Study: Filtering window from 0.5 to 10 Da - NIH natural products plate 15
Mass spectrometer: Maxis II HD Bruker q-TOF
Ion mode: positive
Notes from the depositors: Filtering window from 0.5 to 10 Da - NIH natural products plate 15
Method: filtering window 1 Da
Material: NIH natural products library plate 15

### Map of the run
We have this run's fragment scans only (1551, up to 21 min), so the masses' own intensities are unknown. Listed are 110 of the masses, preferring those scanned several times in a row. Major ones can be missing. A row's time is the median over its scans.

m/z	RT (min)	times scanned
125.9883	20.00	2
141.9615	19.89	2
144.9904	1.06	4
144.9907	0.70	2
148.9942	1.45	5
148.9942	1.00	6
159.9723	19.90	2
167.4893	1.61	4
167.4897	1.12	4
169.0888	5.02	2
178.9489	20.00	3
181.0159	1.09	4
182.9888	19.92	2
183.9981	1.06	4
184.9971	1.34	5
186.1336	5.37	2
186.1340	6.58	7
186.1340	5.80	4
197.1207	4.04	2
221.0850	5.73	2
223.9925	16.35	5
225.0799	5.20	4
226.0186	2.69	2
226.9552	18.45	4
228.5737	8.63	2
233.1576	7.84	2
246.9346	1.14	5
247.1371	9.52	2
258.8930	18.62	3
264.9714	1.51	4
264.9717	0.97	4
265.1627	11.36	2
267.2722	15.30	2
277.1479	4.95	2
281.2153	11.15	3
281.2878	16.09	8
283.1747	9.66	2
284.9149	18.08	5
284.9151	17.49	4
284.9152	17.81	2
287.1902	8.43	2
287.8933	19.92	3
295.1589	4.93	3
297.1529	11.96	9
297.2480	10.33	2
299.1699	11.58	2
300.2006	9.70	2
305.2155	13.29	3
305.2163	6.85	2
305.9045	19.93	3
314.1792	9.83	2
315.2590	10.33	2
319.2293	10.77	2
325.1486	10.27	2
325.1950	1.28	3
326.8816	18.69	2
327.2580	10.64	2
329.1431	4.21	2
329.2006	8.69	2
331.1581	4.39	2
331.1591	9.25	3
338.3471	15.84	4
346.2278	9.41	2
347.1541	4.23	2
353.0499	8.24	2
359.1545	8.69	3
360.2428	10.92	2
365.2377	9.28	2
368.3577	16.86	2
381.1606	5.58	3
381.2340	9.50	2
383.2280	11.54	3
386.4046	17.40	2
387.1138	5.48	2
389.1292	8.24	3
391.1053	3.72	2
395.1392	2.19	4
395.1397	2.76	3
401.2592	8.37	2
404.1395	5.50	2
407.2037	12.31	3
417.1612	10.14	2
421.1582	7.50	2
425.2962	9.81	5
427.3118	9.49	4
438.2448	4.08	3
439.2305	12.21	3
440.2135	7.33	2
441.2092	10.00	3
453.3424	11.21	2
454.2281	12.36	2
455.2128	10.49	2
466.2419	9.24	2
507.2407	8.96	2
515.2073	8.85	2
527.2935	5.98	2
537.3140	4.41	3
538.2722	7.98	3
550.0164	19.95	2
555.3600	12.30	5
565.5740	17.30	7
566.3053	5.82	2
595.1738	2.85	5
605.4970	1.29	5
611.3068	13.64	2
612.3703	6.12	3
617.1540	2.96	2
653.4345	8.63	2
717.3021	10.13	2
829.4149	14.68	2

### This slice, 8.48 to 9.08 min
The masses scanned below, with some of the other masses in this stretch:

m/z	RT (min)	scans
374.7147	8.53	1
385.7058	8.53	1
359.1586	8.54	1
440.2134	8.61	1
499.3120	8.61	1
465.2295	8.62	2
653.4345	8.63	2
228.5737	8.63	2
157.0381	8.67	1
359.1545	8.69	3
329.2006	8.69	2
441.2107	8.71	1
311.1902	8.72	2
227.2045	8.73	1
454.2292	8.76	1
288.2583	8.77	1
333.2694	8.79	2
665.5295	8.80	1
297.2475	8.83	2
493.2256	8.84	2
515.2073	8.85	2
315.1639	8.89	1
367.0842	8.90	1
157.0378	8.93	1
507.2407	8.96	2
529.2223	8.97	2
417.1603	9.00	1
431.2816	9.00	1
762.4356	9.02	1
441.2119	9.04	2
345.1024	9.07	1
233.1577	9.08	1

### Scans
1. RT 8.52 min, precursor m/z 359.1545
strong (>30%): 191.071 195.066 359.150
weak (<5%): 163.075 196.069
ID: Likely COc1cc(OC)c(C(=O)C=Cc2ccc(OC)c(OC)c2)c(OC)c1 or a close isomer (C20H22O6, [M+H]+).
Peaks: 359.150: precursor | 195.066: C10H11O4+ loss of C10H12O2 | 191.071: C11H11O3+ loss of C9H12O3
Structure candidates for C20H22O6 [M+H]+, most likely first: COc1cc(OC)c(C(=O)C=Cc2ccc(OC)c(OC)c2)c(OC)c1 (7%) | COc1cc(C=CC(=O)c2c(OC)cc(OC)cc2OC)cc(OC)c1 (5%) | other (88%)

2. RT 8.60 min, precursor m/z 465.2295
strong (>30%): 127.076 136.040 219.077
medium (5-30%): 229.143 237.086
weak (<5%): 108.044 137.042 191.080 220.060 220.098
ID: The ion is C23H33N2O8+.
Peaks: 237.086: C11H13N2O4+ | 229.143: C12H21O4+ | 219.077: C11H11N2O3+ | 136.040: C7H6NO2+ | 127.076: C7H11O2+

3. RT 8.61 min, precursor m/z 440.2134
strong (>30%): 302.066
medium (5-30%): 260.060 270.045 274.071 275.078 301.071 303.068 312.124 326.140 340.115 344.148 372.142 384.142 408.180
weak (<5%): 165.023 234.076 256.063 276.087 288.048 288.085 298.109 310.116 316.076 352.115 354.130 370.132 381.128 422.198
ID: Tentative composition C25H30NO6+.
Peaks: 408.180: C24H26NO5+ loss of CH4O | 384.142: C21H22NO6+ loss of C4H8 | 372.142: C20H22NO6+ loss of C5H8 | 370.132: C20H20NO6+ loss of C5H10 | 344.148: C19H22NO5+ loss of C6H8O | 326.140: C19H20NO4+ loss of C6H10O2 | 312.124: C18H18NO4+ loss of C7H12O2 | 302.066: C15H12NO6+ loss of C10H18 | 301.071: C16H13O6+ loss of C9H17N | 298.109: C17H16NO4+ loss of C8H14O2 | 274.071: C14H12NO5+ loss of C11H18O

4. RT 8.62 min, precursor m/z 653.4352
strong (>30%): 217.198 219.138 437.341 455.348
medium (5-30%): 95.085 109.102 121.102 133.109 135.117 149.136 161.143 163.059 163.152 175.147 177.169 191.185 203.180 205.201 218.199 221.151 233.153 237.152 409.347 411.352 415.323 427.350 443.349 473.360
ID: Small ions: 135.117 C10H15+, 121.102 C9H13+, 109.102 C8H13+. No confident formula. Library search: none.

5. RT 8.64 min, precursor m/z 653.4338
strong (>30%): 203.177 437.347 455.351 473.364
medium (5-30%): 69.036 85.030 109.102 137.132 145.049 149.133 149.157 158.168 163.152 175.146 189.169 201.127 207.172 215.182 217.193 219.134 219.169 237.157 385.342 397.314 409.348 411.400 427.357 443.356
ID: Small ions: 149.133 C11H17+, 109.102 C8H13+, 85.030 C4H5O2+. No confident formula. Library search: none.

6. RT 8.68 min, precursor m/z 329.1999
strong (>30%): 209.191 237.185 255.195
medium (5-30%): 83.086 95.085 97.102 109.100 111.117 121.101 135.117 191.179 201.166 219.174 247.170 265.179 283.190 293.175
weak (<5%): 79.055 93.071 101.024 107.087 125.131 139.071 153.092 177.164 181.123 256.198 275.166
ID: Tentative composition C17H29O6+. Another ion of the same compound would help confirm this.
Peaks: 293.175: C17H25O4+ loss of 2 H2O | 283.190: C16H27O4+ loss of CH2O2 | 265.179: C16H25O3+ loss of CH2O2 + H2O | 255.195: C15H27O3+ loss of C2H2O3 | 247.170: C16H23O2+ | 237.185: C15H25O2+ loss of C2H4O4 | 219.174: C15H23O+ loss of C2H6O5 | 209.191: C14H25O+ loss of C3H4O5 | 191.179: C14H23+ loss of C3H6O6 | 135.117: C10H15+ loss of C7H14O6 | 121.101: C9H13+ | 111.117: C8H15+ | 109.100: C8H13+ | 97.102: C7H13+ | 95.085: C7H11+ | 83.086: C6H11+

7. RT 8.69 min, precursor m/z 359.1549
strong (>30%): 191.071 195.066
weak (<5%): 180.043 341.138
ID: Likely COc1cc(OC)c(C(=O)C=Cc2ccc(OC)c(OC)c2)c(OC)c1 or a close isomer (C20H22O6, [M+H]+). Likely class: Linear 1,3-diarylpropanoids.
Peaks: 195.066: C10H11O4+ loss of C10H12O2 | 191.071: C11H11O3+ loss of C9H12O3
Structure candidates for C20H22O6 [M+H]+, most likely first: COc1cc(OC)c(C(=O)C=Cc2ccc(OC)c(OC)c2)c(OC)c1 (7%) | COc1cc(C=CC(=O)c2c(OC)cc(OC)cc2OC)cc(OC)c1 (5%) | other (88%)

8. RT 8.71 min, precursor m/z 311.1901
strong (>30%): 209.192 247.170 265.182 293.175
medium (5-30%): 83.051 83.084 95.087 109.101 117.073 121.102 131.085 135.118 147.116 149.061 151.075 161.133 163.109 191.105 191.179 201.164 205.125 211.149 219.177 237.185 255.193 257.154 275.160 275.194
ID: Precursor loses CH2O2 to 265.182. Small ions: 161.133 C12H17+, 135.118 C10H15+, 121.102 C9H13+, 95.087 C7H11+. No confident formula. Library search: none.

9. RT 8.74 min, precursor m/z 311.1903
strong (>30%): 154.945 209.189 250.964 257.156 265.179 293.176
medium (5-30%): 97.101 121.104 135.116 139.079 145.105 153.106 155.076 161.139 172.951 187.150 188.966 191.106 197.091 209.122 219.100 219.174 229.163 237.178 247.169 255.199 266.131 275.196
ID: Precursor loses C2H7N to 266.131, 3 H2O to 257.156. Small ions: 161.139 C6H17N4O+, 97.101 C7H13+. No confident formula. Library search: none.

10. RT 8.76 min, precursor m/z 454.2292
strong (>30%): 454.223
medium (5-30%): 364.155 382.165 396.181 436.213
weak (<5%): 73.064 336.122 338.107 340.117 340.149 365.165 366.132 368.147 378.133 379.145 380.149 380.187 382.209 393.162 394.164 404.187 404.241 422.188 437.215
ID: C26H32NO6+; most likely C26H31NO6 as [M+H]+. No structure assigned.
Peaks: 454.223: precursor | 436.213: C26H30NO5+ loss of H2O | 404.187: C25H26NO4+ | 396.181: C23H26NO5+ loss of C3H6O | 394.164: C23H24NO5+ loss of C3H8O | 382.165: C22H24NO5+ loss of C4H8O | 380.187: C23H26NO4+ loss of C3H6O2 | 364.155: C22H22NO4+ loss of C4H10O2 | 340.117: C19H18NO5+ loss of C7H14O | 336.122: C20H18NO4+ loss of C6H14O2 | 73.064: C4H9O+

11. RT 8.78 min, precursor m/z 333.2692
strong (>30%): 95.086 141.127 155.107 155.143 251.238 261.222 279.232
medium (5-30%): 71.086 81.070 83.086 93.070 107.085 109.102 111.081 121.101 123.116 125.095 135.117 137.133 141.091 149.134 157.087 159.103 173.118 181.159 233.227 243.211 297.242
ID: Small ions: 109.102 C8H13+, 107.085 C8H11+, 95.086 C7H11+, 93.070 C7H9+, 83.086 C6H11+, 81.070 C6H9+, 71.086 C5H11+. No confident formula. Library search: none.

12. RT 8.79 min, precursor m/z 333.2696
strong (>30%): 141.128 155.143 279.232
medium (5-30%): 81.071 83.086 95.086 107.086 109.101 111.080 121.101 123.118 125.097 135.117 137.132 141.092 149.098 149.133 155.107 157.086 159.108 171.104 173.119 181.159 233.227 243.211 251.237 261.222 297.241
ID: Small ions: 123.118 C9H15+, 121.101 C9H13+, 109.101 C8H13+, 107.086 C8H11+, 95.086 C7H11+, 83.086 C6H11+, 81.071 C6H9+. No confident formula. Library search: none.

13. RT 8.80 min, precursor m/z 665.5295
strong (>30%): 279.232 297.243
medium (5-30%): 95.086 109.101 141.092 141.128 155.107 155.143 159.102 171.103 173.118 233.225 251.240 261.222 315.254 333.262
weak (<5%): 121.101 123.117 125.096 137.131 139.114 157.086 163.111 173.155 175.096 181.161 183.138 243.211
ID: Small ions: 141.092 C8H13O2+, 95.086 C7H11+. No confident formula. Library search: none.

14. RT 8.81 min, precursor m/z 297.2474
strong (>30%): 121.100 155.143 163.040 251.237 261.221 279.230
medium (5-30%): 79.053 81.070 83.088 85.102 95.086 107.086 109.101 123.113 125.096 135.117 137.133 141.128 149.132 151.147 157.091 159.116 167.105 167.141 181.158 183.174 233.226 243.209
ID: Small ions: 95.086 C7H11+, 85.102 C6H13+, 81.070 C6H9+. No confident formula. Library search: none.

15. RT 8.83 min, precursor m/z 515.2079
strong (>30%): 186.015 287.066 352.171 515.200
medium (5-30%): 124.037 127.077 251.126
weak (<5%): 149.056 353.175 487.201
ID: Tentatively CCC(=NC(=O)c1cccc(NC=O)c1O)C(=O)OC(C)C(OC(=O)C(C)CC)C(CC)C(=O)O (C24H32N2O9, [M+Na]+). Likely class: Benzene and substituted derivatives.
Peaks: 515.200: precursor | 352.171: C16H27NNaO6+ loss of C8H5NO3 | 186.015: C8H5NNaO3+ | 124.037: C4H7NNaO2+
Structure candidates for C24H32N2O9 [M+Na]+, most likely first: CCC(=NC(=O)c1cccc(NC=O)c1O)C(=O)OC(C)C(OC(=O)C(C)CC)C(CC)C(=O)O (62%) | Antimycin A5b, CCC1C(=O)OC(C)C(NC(=O)c2cccc(NC=O)c2O)C(=O)OC(C)C1OC(=O)CC(C)C (6%) | CCC(C)C(=O)OC1C(C)OC(=O)C(NC(=O)c2cccc(NC=O)c2O)C(C)OC(=O)C1CC (5%) | other (27%)

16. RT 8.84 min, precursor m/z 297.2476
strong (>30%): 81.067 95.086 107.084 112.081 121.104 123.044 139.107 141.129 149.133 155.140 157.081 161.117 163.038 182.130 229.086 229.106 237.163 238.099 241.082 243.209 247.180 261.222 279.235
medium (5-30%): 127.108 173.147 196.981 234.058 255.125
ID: Precursor loses H2O to 279.235. Small ions: 95.086 C7H11+. No confident formula. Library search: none.

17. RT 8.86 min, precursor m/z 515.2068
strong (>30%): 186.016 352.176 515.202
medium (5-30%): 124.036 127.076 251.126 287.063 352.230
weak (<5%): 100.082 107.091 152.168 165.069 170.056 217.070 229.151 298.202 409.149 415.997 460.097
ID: Tentatively CCC(=NC(=O)c1cccc(NC=O)c1O)C(=O)OC(C)C(OC(=O)C(C)CC)C(CC)C(=O)O (C24H32N2O9, [M+Na]+).
Peaks: 515.202: precursor | 287.063: C12H12N2NaO5+ | 186.016: C8H5NNaO3+ | 127.076: C7H11O2+ | 124.036: C4H7NNaO2+
Structure candidates for C24H32N2O9 [M+Na]+, most likely first: CCC(=NC(=O)c1cccc(NC=O)c1O)C(=O)OC(C)C(OC(=O)C(C)CC)C(CC)C(=O)O (61%) | Antimycin A5b, CCC1C(=O)OC(C)C(NC(=O)c2cccc(NC=O)c2O)C(=O)OC(C)C1OC(=O)CC(C)C (6%) | CCC(C)C(=O)OC1C(C)OC(=O)C(NC(=O)c2cccc(NC=O)c2O)C(C)OC(=O)C1CC (5%) | other (28%)

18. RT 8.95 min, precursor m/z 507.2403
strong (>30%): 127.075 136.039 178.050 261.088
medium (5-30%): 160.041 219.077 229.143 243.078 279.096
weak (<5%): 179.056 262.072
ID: C25H35N2O9+; most likely C25H34N2O9 as [M+H]+. No structure assigned.
Peaks: 261.088: C13H13N2O4+ | 243.078: C13H11N2O3+ | 229.143: C12H21O4+ | 219.077: C11H11N2O3+ | 178.050: C9H8NO3+ | 160.041: C9H6NO2+ | 136.039: C7H6NO2+ | 127.075: C7H11O2+
Structure candidates for C25H34N2O9 [M+H]+, most likely first: CCC(C)C(=O)OC1C(C)OC(=O)C(NC(=O)c2cccc(NC(C)=O)c2O)C(C)OC(=O)C1CC (in silico) (11%) | CCC1C(=O)OC(C)C(NC(=O)c2cccc(NC(C)=O)c2O)C(=O)OC(C)C1OC(=O)CC(C)C (in silico) (9%) | other (80%)

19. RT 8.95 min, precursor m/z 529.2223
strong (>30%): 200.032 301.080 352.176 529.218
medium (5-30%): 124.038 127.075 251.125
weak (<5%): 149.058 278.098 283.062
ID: Comes out with scan 18, and the two masses fit one molecule, C25H34N2O9, as [M+H]+ there and [M+Na]+ here. So this ion is probably C25H34N2NaO9+.
Peaks: 529.218: precursor | 301.080: C13H14N2NaO5+ | 200.032: C9H7NNaO3+ | 127.075: C7H11O2+ | 124.038: C4H7NNaO2+
Structure candidates for C25H34N2O9 [M+Na]+, most likely first: CCC(C)C(=O)OC1C(C)OC(=O)C(NC(=O)c2cccc(NC(C)=O)c2O)C(C)OC(=O)C1CC (in silico) (10%) | CCC1C(=O)OC(C)C(NC(=O)c2cccc(NC(C)=O)c2O)C(=O)OC(C)C1OC(=O)CC(C)C (in silico) (10%) | other (80%)

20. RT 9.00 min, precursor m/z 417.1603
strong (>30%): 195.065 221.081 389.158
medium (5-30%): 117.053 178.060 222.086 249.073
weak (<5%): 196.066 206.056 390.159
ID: Tentative composition C22H25O8+.
Peaks: 389.158: C21H25O7+ loss of CO | 221.081: C12H13O4+ loss of C10H12O4 | 195.065: C10H11O4+

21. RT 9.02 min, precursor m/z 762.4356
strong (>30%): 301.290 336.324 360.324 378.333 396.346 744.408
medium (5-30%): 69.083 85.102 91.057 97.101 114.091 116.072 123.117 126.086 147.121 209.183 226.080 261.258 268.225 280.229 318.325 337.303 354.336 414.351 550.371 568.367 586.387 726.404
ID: Small ions: 123.117 C9H15+, 97.101 C7H13+, 85.102 C6H13+. No confident formula. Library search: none.

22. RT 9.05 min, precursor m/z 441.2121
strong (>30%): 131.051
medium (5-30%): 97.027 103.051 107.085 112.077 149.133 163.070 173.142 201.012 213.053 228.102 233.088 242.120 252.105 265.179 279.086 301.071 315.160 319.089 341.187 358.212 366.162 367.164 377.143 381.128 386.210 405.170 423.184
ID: Small ions: 149.133 C11H17+, 112.077 C6H10NO+. No confident formula. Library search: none.

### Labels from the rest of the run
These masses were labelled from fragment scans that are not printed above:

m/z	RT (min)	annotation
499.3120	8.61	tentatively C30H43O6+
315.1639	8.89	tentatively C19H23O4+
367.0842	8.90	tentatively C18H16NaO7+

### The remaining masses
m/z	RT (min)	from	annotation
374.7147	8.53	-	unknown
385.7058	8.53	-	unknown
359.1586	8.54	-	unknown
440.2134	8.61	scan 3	tentatively C25H30NO6+
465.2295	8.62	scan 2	C23H33N2O8+
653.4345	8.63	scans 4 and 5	unknown
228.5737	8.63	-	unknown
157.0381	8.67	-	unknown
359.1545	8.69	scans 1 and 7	likely COc1cc(OC)c(C(=O)C=Cc2ccc(OC)c(OC)c2)c(OC)c1 or an isomer, C20H22O6 [M+H]+
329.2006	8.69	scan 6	tentatively C17H29O6+
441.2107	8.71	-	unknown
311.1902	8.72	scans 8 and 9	unknown
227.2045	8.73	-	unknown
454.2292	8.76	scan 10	probably C26H31NO6 [M+H]+
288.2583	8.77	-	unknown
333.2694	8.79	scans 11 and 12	unknown
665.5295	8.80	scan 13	unknown
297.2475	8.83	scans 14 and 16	unknown
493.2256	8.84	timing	probably [M+H]+ of the molecule that gives 515.2073 (C24H32N2O9)
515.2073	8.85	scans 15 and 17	tentatively CCC(=NC(=O)c1cccc(NC=O)c1O)C(=O)OC(C)C(OC(=O)C(C)CC)C(CC)C(=O)O, C24H32N2O9 [M+Na]+
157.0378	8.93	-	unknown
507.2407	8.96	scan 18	probably C25H34N2O9 [M+H]+
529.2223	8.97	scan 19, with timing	probably [M+Na]+ of the molecule that gives 507.2407 (C25H34N2O9)
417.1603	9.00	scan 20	tentatively C22H25O8+
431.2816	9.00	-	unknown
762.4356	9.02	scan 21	unknown
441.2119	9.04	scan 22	unknown
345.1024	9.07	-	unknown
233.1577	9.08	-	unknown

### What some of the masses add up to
- At 8.85 min, 2 masses probably come from one molecule, tentatively CCC(=NC(=O)c1cccc(NC=O)c1O)C(=O)OC(C)C(OC(=O)C(C)CC)C(CC)C(=O)O (C24H32N2O9): 515.2073 [M+Na]+ and 493.2256 [M+H]+.
- At 8.96 min, 2 masses probably come from one molecule, C25H34N2O9: 507.2407 [M+H]+ and 529.2223 [M+Na]+.